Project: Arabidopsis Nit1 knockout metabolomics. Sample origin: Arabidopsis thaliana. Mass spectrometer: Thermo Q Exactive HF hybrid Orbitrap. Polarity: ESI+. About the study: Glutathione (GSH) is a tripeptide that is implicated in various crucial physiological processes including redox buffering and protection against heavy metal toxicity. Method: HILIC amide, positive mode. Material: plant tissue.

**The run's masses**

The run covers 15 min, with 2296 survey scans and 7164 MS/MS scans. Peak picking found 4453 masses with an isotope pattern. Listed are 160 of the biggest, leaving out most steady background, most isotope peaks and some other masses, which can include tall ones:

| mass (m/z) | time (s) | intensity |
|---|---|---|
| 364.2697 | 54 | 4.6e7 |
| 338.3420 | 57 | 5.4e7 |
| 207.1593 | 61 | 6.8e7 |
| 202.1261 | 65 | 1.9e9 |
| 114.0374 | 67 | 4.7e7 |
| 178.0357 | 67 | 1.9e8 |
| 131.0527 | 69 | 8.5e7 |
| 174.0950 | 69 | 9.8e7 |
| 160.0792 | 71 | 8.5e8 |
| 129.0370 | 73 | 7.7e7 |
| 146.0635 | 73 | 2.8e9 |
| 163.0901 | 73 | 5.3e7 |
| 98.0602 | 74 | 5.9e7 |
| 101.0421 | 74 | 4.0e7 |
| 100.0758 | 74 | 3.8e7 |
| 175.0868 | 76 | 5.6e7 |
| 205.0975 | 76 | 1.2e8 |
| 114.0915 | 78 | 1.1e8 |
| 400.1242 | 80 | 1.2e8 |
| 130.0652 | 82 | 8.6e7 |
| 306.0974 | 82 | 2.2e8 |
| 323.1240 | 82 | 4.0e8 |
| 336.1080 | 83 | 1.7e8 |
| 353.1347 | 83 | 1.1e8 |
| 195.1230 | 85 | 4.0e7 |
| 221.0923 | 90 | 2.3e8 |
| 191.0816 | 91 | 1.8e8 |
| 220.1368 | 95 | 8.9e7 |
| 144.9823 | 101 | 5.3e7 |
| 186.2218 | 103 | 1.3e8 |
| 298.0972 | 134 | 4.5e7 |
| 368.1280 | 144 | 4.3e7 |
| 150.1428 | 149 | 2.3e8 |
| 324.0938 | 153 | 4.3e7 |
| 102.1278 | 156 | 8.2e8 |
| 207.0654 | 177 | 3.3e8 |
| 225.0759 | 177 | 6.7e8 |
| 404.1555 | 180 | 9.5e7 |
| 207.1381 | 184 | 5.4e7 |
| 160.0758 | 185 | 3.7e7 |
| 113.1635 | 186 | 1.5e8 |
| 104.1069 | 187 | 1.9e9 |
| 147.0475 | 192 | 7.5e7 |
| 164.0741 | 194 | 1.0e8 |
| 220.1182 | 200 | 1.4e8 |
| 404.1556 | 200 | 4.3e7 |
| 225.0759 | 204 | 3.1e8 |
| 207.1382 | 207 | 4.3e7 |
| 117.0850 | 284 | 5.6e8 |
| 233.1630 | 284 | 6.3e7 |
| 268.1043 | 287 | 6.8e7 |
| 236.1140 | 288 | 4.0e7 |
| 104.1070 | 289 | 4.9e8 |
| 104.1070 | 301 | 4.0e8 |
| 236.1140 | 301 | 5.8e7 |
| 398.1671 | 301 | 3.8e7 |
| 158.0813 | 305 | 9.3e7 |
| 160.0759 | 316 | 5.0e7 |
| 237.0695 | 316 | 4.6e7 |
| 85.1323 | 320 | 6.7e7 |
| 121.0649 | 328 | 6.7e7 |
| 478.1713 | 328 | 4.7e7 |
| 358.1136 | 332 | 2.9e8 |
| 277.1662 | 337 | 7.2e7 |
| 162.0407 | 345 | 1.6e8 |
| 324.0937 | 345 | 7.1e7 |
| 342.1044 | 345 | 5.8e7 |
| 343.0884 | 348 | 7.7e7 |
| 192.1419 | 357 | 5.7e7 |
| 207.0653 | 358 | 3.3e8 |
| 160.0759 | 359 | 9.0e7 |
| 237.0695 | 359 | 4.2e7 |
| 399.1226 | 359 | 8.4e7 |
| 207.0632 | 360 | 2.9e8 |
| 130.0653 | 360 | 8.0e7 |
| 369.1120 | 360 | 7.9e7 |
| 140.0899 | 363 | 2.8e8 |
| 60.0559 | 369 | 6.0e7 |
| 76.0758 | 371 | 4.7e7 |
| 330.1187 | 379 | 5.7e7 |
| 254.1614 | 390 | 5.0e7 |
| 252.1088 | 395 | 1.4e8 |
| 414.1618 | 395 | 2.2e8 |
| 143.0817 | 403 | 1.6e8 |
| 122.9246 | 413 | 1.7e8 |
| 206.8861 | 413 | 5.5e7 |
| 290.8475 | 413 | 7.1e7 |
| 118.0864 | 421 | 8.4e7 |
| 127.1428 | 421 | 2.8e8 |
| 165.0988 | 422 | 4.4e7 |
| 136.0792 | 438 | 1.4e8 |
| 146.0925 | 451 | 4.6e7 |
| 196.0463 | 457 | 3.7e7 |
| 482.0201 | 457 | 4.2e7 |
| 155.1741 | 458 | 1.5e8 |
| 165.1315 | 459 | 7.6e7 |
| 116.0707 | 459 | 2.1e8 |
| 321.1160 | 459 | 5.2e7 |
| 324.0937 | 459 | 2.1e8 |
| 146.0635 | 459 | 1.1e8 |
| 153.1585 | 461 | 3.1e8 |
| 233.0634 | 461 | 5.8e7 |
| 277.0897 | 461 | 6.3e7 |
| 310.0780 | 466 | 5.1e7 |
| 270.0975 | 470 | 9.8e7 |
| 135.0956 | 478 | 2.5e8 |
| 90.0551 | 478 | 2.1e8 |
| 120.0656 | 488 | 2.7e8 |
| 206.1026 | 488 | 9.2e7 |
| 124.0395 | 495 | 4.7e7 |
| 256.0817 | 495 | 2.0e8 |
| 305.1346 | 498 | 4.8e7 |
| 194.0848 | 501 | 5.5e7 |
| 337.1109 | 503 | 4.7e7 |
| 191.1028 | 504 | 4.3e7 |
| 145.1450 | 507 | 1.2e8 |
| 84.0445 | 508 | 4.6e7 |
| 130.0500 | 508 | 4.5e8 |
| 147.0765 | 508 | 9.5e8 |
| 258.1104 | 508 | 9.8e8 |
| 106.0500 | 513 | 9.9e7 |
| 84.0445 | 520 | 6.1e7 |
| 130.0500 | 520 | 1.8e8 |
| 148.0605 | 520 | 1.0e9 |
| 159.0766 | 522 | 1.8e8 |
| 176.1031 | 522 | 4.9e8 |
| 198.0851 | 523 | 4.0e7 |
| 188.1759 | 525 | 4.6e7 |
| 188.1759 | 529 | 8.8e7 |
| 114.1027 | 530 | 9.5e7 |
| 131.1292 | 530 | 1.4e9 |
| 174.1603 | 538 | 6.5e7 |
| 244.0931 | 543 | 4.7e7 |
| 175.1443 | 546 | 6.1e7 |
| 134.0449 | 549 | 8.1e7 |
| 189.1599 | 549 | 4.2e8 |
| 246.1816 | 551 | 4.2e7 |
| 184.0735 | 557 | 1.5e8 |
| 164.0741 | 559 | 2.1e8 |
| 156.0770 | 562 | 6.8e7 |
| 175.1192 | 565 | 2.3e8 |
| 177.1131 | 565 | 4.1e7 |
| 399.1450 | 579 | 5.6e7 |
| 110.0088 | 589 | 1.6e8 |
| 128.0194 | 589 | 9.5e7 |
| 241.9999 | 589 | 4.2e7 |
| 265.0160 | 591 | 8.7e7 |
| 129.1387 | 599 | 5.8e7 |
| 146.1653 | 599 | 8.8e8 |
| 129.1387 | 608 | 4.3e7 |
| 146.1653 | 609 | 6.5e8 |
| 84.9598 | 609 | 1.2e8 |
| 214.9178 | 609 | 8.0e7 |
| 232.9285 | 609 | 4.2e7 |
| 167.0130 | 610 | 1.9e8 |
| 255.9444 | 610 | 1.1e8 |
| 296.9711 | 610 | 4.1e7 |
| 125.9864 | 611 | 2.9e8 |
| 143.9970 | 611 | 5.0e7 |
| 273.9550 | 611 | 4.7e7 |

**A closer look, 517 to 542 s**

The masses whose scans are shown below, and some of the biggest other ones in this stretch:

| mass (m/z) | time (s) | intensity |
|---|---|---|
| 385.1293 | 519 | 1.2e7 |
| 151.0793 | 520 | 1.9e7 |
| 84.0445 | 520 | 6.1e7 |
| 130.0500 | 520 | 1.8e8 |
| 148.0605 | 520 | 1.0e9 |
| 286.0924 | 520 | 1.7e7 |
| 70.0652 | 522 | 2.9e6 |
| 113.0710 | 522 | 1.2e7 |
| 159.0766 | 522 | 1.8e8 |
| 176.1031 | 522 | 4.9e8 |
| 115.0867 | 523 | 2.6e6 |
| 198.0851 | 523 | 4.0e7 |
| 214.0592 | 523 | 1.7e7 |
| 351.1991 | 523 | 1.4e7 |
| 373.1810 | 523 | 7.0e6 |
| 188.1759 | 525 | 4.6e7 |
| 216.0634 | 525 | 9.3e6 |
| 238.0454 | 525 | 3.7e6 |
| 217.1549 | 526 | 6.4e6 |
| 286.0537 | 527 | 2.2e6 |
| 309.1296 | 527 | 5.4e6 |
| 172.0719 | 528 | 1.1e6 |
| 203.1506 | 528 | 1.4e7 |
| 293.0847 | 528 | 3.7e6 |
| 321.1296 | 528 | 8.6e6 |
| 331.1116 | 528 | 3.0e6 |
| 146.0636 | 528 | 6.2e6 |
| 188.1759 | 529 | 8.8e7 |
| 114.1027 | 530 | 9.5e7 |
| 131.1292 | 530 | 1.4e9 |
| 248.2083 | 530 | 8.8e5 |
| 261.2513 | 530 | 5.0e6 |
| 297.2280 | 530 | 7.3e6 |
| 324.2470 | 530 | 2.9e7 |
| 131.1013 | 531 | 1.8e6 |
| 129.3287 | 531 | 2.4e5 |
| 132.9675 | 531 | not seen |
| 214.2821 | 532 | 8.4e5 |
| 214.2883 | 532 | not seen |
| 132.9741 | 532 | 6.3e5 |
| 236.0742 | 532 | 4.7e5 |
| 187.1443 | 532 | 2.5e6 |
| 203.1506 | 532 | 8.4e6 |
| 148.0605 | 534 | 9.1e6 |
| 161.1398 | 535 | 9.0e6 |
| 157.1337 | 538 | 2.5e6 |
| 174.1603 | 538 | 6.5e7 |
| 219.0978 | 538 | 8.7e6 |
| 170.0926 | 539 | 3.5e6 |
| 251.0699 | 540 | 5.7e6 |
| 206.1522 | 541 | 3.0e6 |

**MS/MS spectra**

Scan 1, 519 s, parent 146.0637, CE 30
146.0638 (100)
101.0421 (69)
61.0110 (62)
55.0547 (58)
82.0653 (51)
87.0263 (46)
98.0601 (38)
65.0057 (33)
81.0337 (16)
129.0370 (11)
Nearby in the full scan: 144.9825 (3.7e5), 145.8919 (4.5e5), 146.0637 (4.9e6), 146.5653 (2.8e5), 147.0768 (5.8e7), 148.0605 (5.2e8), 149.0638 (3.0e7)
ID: Composition C6H12NOS+; not identified further. (p = 1.00). Likely class: Sulfoxides.
Annotated peaks: 146.0638 = C6H12NOS+ precursor; 129.0370 = C6H9OS+ (NH3 lost); 101.0421 = C5H9S+ (CH3NO lost); 98.0601 = C5H8NO+ (CH4S lost); 87.0263 = C4H7S+ (C2H5NO lost); 82.0653 = C5H8N+ (CH4OS lost); 81.0337 = C5H5O+; 65.0057 = CH5OS+ (C5H7N lost); 61.0110 = C2H5S+ (C4H7NO lost); 55.0547 = C4H7+ (C2H5NOS lost)

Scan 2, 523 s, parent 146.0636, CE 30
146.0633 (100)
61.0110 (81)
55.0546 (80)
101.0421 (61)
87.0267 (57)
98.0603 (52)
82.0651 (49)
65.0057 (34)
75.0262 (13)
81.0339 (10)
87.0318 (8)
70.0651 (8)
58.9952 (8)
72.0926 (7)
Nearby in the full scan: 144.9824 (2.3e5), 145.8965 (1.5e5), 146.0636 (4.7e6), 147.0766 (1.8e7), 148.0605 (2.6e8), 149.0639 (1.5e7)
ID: Composition C6H12NOS+; not identified further. (p = 1.00). Likely class: Sulfoxides.
Annotated peaks: 146.0633 = C6H12NOS+ precursor; 101.0421 = C5H9S+ (CH3NO lost); 98.0603 = C5H8NO+ (CH4S lost); 87.0267 = C4H7S+ (C2H5NO lost); 82.0651 = C5H8N+ (CH4OS lost); 81.0339 = C5H5O+; 75.0262 = C3H7S+ (C3H5NO lost); 70.0651 = C4H8N+ (C2H4OS lost); 65.0057 = CH5OS+ (C5H7N lost); 61.0110 = C2H5S+ (C4H7NO lost); 58.9952 = C2H3S+ (C4H9NO lost); 55.0546 = C4H7+ (C2H5NOS lost)

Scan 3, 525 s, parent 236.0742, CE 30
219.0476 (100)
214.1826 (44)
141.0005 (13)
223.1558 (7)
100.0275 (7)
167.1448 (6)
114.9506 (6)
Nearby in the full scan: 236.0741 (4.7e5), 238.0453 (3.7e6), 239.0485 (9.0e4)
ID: Ion formula probably C12H14NO2S+. (p = 0.79).
Annotated peaks: 219.0476 = C12H11O2S+ (NH3 lost); 141.0005 = C6H5O2S+ (C6H9N lost)

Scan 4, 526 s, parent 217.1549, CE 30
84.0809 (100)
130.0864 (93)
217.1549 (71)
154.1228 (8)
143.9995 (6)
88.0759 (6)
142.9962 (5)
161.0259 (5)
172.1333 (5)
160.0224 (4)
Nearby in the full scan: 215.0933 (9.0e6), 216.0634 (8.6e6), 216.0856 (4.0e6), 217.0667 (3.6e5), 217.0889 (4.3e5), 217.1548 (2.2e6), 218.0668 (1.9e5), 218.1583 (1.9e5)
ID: C10H21N2O3+; most likely C10H20N2O3 as [M+H]+. No structure assigned. (p = 0.98). Likely class: Carboxylic acids and derivatives.
Chance of each structure for C10H20N2O3 [M+H]+: 2-amino-6-morpholin-4-ylhexanoic acid, NC(CCCCN1CCOCC1)C(=O)O: 6%; NC(CCCCNCCCC=O)C(=O)O (in silico): 4%; none of these: 90%
Annotated peaks: 217.1549 = C10H21N2O3+ precursor; 172.1333 = C9H18NO2+ (CH3NO lost); 154.1228 = C9H16NO+ (CH5NO2 lost); 130.0864 = C6H12NO2+ (C4H9NO lost); 88.0759 = C4H10NO+ (C6H11NO2 lost); 84.0809 = C5H10N+ (C5H11NO3 lost)

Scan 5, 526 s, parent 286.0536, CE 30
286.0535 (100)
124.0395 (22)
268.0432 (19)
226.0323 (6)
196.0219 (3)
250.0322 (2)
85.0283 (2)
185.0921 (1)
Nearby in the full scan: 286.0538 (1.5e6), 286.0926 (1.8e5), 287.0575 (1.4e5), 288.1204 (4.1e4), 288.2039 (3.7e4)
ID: C9H13NNaO8+; most likely C9H13NO8 as [M+Na]+. No structure assigned. (p = 0.88).
Annotated peaks: 286.0535 = C9H13NNaO8+ precursor; 268.0432 = C9H11NNaO7+ (H2O lost); 226.0323 = C7H9NNaO6+ (C2H4O2 lost); 196.0219 = C6H7NNaO5+ (C3H6O3 lost); 124.0395 = C6H6NO2+ (C3H7NaO6 lost); 85.0283 = C4H5O2+

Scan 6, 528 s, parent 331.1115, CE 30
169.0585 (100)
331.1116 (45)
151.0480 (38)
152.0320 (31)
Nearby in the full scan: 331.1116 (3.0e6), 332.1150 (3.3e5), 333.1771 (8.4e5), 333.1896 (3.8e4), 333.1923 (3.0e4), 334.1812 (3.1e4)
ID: Ion formula probably C11H20N2NaO8+. (p = 0.81).
Annotated peaks: 331.1116 = C11H20N2NaO8+ precursor; 169.0585 = C5H10N2NaO3+ (C6H10O5 lost); 152.0320 = C5H7NNaO3+ (C6H13NO5 lost); 151.0480 = C5H8N2NaO2+ (C6H12O6 lost)

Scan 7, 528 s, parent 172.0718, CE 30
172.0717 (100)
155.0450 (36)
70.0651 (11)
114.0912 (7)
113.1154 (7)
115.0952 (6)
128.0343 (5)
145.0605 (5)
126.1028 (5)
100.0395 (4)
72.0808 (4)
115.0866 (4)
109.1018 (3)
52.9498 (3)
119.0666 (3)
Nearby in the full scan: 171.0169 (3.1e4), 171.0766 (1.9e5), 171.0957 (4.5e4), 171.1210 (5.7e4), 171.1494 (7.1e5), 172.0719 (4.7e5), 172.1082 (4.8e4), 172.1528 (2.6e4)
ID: C6H10N3O3+; most likely C6H9N3O3 as [M+H]+. No structure assigned. (p = 0.88).
Annotated peaks: 172.0717 = C6H10N3O3+ precursor; 155.0450 = C6H7N2O3+ (NH3 lost); 145.0605 = C5H9N2O3+ (HCN lost); 128.0343 = C5H6NO3+ (CH4N2 lost); 100.0395 = C4H6NO2+ (C2H4N2O lost); 72.0808 = C4H10N+ (C2N2O3 lost); 70.0651 = C4H8N+ (C2H2N2O3 lost)

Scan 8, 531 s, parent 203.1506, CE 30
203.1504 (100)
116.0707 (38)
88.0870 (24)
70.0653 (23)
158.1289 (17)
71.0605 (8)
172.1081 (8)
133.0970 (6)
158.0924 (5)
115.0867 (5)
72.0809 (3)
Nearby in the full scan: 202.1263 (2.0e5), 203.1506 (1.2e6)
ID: Tentatively Symmetric dimethylarginine, CN=C(NC)NCCCC(N)C(=O)O (C8H18N4O2, [M+H]+). (p = 0.53). Likely class: Carboxylic acids and derivatives.
Chance of each structure for C8H18N4O2 [M+H]+: Symmetric dimethylarginine, CN=C(NC)NCCCC(N)C(=O)O: 53%; N,N-dimethylarginine, [H]N=C(NCCCC(N)C(=O)O)N(C)C: 12%; none of these: 35%
Annotated peaks: 203.1504 = C8H19N4O2+ precursor; 172.1081 = C7H14N3O2+ (CH5N lost); 158.1289 = C7H16N3O+ (CH3NO lost); 158.0924 = C6H12N3O2+ (C2H7N lost); 133.0970 = C5H13N2O2+ (C3H6N2 lost); 116.0707 = C5H10NO2+ (C3H9N3 lost); 115.0867 = C5H11N2O+ (C3H8N2O lost); 88.0870 = C3H10N3+ (C5H9NO2 lost); 72.0809 = C4H10N+ (C4H9N3O2 lost); 71.0605 = C3H7N2+ (C5H12N2O2 lost); 70.0653 = C4H8N+ (C4H11N3O2 lost)

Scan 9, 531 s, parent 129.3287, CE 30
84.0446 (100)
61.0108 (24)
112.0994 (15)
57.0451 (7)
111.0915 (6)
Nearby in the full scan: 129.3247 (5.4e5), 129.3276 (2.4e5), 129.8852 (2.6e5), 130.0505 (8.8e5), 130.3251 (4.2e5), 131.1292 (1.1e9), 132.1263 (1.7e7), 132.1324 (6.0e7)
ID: No annotation. The spectrum may be mixed.

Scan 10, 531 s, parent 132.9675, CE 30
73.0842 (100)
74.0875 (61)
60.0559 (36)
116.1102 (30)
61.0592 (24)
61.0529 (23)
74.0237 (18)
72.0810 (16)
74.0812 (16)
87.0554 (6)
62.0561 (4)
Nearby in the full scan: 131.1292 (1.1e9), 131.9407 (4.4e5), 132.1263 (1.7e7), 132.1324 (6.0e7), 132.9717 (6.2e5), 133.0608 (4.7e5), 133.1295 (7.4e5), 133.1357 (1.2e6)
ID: No annotation.

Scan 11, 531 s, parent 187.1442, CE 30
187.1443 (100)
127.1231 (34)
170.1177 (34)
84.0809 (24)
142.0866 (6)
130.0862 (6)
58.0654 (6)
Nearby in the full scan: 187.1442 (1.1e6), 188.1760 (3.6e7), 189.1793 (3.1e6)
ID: C9H19N2O2+; most likely C9H18N2O2 as [M+H]+. No structure assigned. (p = 0.96).
Chance of each structure for C9H18N2O2 [M+H]+: 2-[1-(3-aminopropyl)pyrrolidin-2-yl]acetic acid, NCCCN1CCCC1CC(=O)O: 44%; none of these: 56%
Annotated peaks: 187.1443 = C9H19N2O2+ precursor; 170.1177 = C9H16NO2+ (NH3 lost); 142.0866 = C7H12NO2+ (C2H7N lost); 130.0862 = C6H12NO2+ (C3H7N lost); 127.1231 = C7H15N2+ (C2H4O2 lost); 84.0809 = C5H10N+ (C4H9NO2 lost); 58.0654 = C3H8N+ (C6H11NO2 lost)

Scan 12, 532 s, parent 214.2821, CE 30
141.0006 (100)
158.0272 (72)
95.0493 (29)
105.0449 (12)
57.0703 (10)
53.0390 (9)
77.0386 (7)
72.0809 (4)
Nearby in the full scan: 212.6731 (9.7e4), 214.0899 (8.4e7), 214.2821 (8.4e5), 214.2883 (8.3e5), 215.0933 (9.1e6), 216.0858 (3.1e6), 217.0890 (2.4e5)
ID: Unknown. The spectrum may be mixed.

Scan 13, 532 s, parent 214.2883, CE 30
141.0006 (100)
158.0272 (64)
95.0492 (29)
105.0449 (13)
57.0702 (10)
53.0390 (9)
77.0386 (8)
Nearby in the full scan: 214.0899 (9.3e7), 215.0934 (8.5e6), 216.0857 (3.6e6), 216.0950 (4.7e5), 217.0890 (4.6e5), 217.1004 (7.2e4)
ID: Not annotated.

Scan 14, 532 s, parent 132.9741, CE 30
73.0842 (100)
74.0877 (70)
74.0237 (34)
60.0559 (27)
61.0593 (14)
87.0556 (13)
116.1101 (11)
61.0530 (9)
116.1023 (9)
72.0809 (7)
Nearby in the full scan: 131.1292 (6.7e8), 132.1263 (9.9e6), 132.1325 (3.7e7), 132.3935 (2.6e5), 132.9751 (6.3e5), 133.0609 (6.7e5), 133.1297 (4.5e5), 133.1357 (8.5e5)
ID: No confident match or formula. The spectrum may be mixed.

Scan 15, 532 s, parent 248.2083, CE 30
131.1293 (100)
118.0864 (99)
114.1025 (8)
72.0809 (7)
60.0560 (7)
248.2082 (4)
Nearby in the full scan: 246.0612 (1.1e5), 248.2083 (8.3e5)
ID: Candidate ion formulas, none certain: C10H26N5O2+, score 0.73. Top candidate: [M+H]+ of C10H25N5O2. Under C10H26N5O2+: assigned product ions: 131.1293 C5H15N4+, 118.0864 C5H12NO2+, 114.1025 C5H12N3+, 72.0809 C4H10N+.

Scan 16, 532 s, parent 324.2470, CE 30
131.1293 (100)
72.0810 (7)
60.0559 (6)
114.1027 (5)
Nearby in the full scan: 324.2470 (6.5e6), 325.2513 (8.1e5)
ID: Small ions: 131.1293 C5H15N4+, 114.1027 C5H12N3+, 72.0810 C4H10N+.

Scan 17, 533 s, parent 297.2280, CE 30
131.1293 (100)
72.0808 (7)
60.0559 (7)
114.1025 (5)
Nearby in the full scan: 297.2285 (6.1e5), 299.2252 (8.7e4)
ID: Small ions: 131.1293 C5H15N4+, 72.0808 C4H10N+. Candidate ion formulas, none certain: C15H29N4O2+, score 0.10.

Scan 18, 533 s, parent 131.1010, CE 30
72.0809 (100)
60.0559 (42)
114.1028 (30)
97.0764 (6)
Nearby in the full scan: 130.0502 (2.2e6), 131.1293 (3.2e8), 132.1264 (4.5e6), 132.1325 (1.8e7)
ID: Unassigned. The spectrum may be mixed.

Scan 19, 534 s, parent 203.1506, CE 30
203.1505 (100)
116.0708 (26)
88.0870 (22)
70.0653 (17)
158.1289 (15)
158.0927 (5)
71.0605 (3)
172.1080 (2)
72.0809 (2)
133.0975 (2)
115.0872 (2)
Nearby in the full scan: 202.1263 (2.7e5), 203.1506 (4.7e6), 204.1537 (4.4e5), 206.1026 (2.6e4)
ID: Tentatively Symmetric dimethylarginine, CN=C(NC)NCCCC(N)C(=O)O (C8H18N4O2, [M+H]+). (p = 0.53). Likely class: Carboxylic acids and derivatives.
Chance of each structure for C8H18N4O2 [M+H]+: Symmetric dimethylarginine, CN=C(NC)NCCCC(N)C(=O)O: 53%; N,N-dimethylarginine, [H]N=C(NCCCC(N)C(=O)O)N(C)C: 12%; none of these: 35%
Annotated peaks: 203.1505 = C8H19N4O2+ precursor; 172.1080 = C7H14N3O2+ (CH5N lost); 158.1289 = C7H16N3O+ (CH3NO lost); 158.0927 = C6H12N3O2+ (C2H7N lost); 133.0975 = C5H13N2O2+ (C3H6N2 lost); 116.0708 = C5H10NO2+ (C3H9N3 lost); 115.0872 = C5H11N2O+ (C3H8N2O lost); 88.0870 = C3H10N3+ (C5H9NO2 lost); 72.0809 = C4H10N+ (C4H9N3O2 lost); 71.0605 = C3H7N2+ (C5H12N2O2 lost); 70.0653 = C4H8N+ (C4H11N3O2 lost)

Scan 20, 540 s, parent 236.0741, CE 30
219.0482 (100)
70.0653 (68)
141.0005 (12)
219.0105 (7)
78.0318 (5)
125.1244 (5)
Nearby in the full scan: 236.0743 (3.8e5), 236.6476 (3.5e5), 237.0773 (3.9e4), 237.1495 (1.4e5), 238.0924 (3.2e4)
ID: Ion formula probably C12H14NO2S+. (p = 0.66).
Annotated peaks: 219.0482 = C12H11O2S+ (NH3 lost); 141.0005 = C6H5O2S+ (C6H9N lost); 70.0653 = C4H8N+ (C8H6O2S lost)

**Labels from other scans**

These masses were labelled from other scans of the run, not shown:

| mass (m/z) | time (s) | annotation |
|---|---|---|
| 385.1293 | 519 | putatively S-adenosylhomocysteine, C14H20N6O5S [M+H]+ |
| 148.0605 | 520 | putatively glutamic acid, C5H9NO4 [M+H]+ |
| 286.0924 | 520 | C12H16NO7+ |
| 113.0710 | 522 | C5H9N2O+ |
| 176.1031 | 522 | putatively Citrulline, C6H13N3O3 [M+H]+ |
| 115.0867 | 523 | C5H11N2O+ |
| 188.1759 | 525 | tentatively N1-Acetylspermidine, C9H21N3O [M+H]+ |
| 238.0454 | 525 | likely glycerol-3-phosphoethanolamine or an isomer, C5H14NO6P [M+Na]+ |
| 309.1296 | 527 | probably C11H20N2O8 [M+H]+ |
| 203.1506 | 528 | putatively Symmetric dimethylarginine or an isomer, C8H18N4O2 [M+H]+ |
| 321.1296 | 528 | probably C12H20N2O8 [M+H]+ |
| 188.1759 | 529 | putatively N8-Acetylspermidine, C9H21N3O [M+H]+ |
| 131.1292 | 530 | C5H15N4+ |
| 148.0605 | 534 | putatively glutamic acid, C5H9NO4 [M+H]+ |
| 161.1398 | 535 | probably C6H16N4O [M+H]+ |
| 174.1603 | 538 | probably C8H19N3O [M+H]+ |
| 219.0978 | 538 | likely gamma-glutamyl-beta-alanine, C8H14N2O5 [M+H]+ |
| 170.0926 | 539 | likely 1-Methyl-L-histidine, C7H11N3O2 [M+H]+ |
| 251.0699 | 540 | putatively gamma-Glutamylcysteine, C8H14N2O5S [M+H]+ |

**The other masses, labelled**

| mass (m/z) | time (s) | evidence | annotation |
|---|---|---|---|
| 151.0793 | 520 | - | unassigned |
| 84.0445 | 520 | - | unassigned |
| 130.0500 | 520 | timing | probably [M+H-H2O]+ of the molecule that gives 148.0605 (putatively glutamic acid) |
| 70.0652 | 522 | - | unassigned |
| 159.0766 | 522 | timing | probably [M+H-NH3]+ of the molecule that gives 176.1031 (putatively Citrulline) |
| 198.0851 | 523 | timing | probably [M+Na]+ of the molecule that gives 176.1031 (putatively Citrulline) |
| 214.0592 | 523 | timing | probably [M+K]+ of the molecule that gives 176.1031 (putatively Citrulline) |
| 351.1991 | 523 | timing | probably [2M+H]+ of the molecule that gives 176.1031 (putatively Citrulline) |
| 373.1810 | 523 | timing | probably [2M+Na]+ of the molecule that gives 176.1031 (putatively Citrulline) |
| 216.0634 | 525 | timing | probably [M+H]+ of the molecule that gives 238.0454 (likely glycerol-3-phosphoethanolamine or an isomer) |
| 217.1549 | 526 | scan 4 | probably C10H20N2O3 [M+H]+ |
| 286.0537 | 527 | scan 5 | probably C9H13NO8 [M+Na]+ |
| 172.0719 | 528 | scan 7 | probably C6H9N3O3 [M+H]+ |
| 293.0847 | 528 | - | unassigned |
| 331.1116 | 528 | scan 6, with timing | probably [M+Na]+ of the molecule that gives 309.1296 (C11H20N2O8) |
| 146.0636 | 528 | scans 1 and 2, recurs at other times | C6H12NOS+ (perhaps background, or a peak's tail) |
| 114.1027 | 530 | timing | probably [M+H-NH3]+ of the molecule that gives 131.1292 (C5H14N4) |
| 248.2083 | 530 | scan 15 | unassigned |
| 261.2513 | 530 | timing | probably [2M+H]+ of the molecule that gives 131.1292 (C5H14N4) |
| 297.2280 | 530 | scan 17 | unassigned |
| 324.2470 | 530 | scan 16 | unassigned |
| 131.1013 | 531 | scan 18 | unassigned |
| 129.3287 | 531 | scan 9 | unassigned |
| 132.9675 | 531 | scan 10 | unassigned |
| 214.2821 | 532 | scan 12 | unassigned |
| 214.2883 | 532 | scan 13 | unassigned |
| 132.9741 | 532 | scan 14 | unassigned |
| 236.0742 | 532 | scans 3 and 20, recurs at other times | tentatively C12H14NO2S+ (perhaps background, or a peak's tail) |
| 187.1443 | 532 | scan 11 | probably C9H18N2O2 [M+H]+ |
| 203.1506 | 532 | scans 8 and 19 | tentatively Symmetric dimethylarginine, C8H18N4O2 [M+H]+ |
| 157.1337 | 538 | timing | probably [M+H-NH3]+ of the molecule that gives 174.1603 (C8H19N3O) |
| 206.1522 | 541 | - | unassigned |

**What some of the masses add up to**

- At 520 s, 2 masses probably come from one molecule, putatively glutamic acid (C5H9NO4): 148.0605 [M+H]+ and 130.0500 [M+H-H2O]+.
- At 522 s, 6 masses probably come from one molecule, putatively Citrulline (C6H13N3O3): 176.1031 [M+H]+, 198.0851 [M+Na]+, 214.0592 [M+K]+, 351.1991 [2M+H]+, 373.1810 [2M+Na]+ and 159.0766 [M+H-NH3]+.
- At 525 s, 2 masses probably come from one molecule, likely glycerol-3-phosphoethanolamine or an isomer (C5H14NO6P): 238.0454 [M+Na]+ and 216.0634 [M+H]+.
- At 527 s, 2 masses probably come from one molecule, C11H20N2O8: 309.1296 [M+H]+ and 331.1116 [M+Na]+.
- At 530 s, 3 masses probably come from one molecule, C5H14N4: 131.1292 [M+H]+, 261.2513 [2M+H]+ and 114.1027 [M+H-NH3]+.
- At 538 s, 2 masses probably come from one molecule, C8H19N3O: 174.1603 [M+H]+ and 157.1337 [M+H-NH3]+.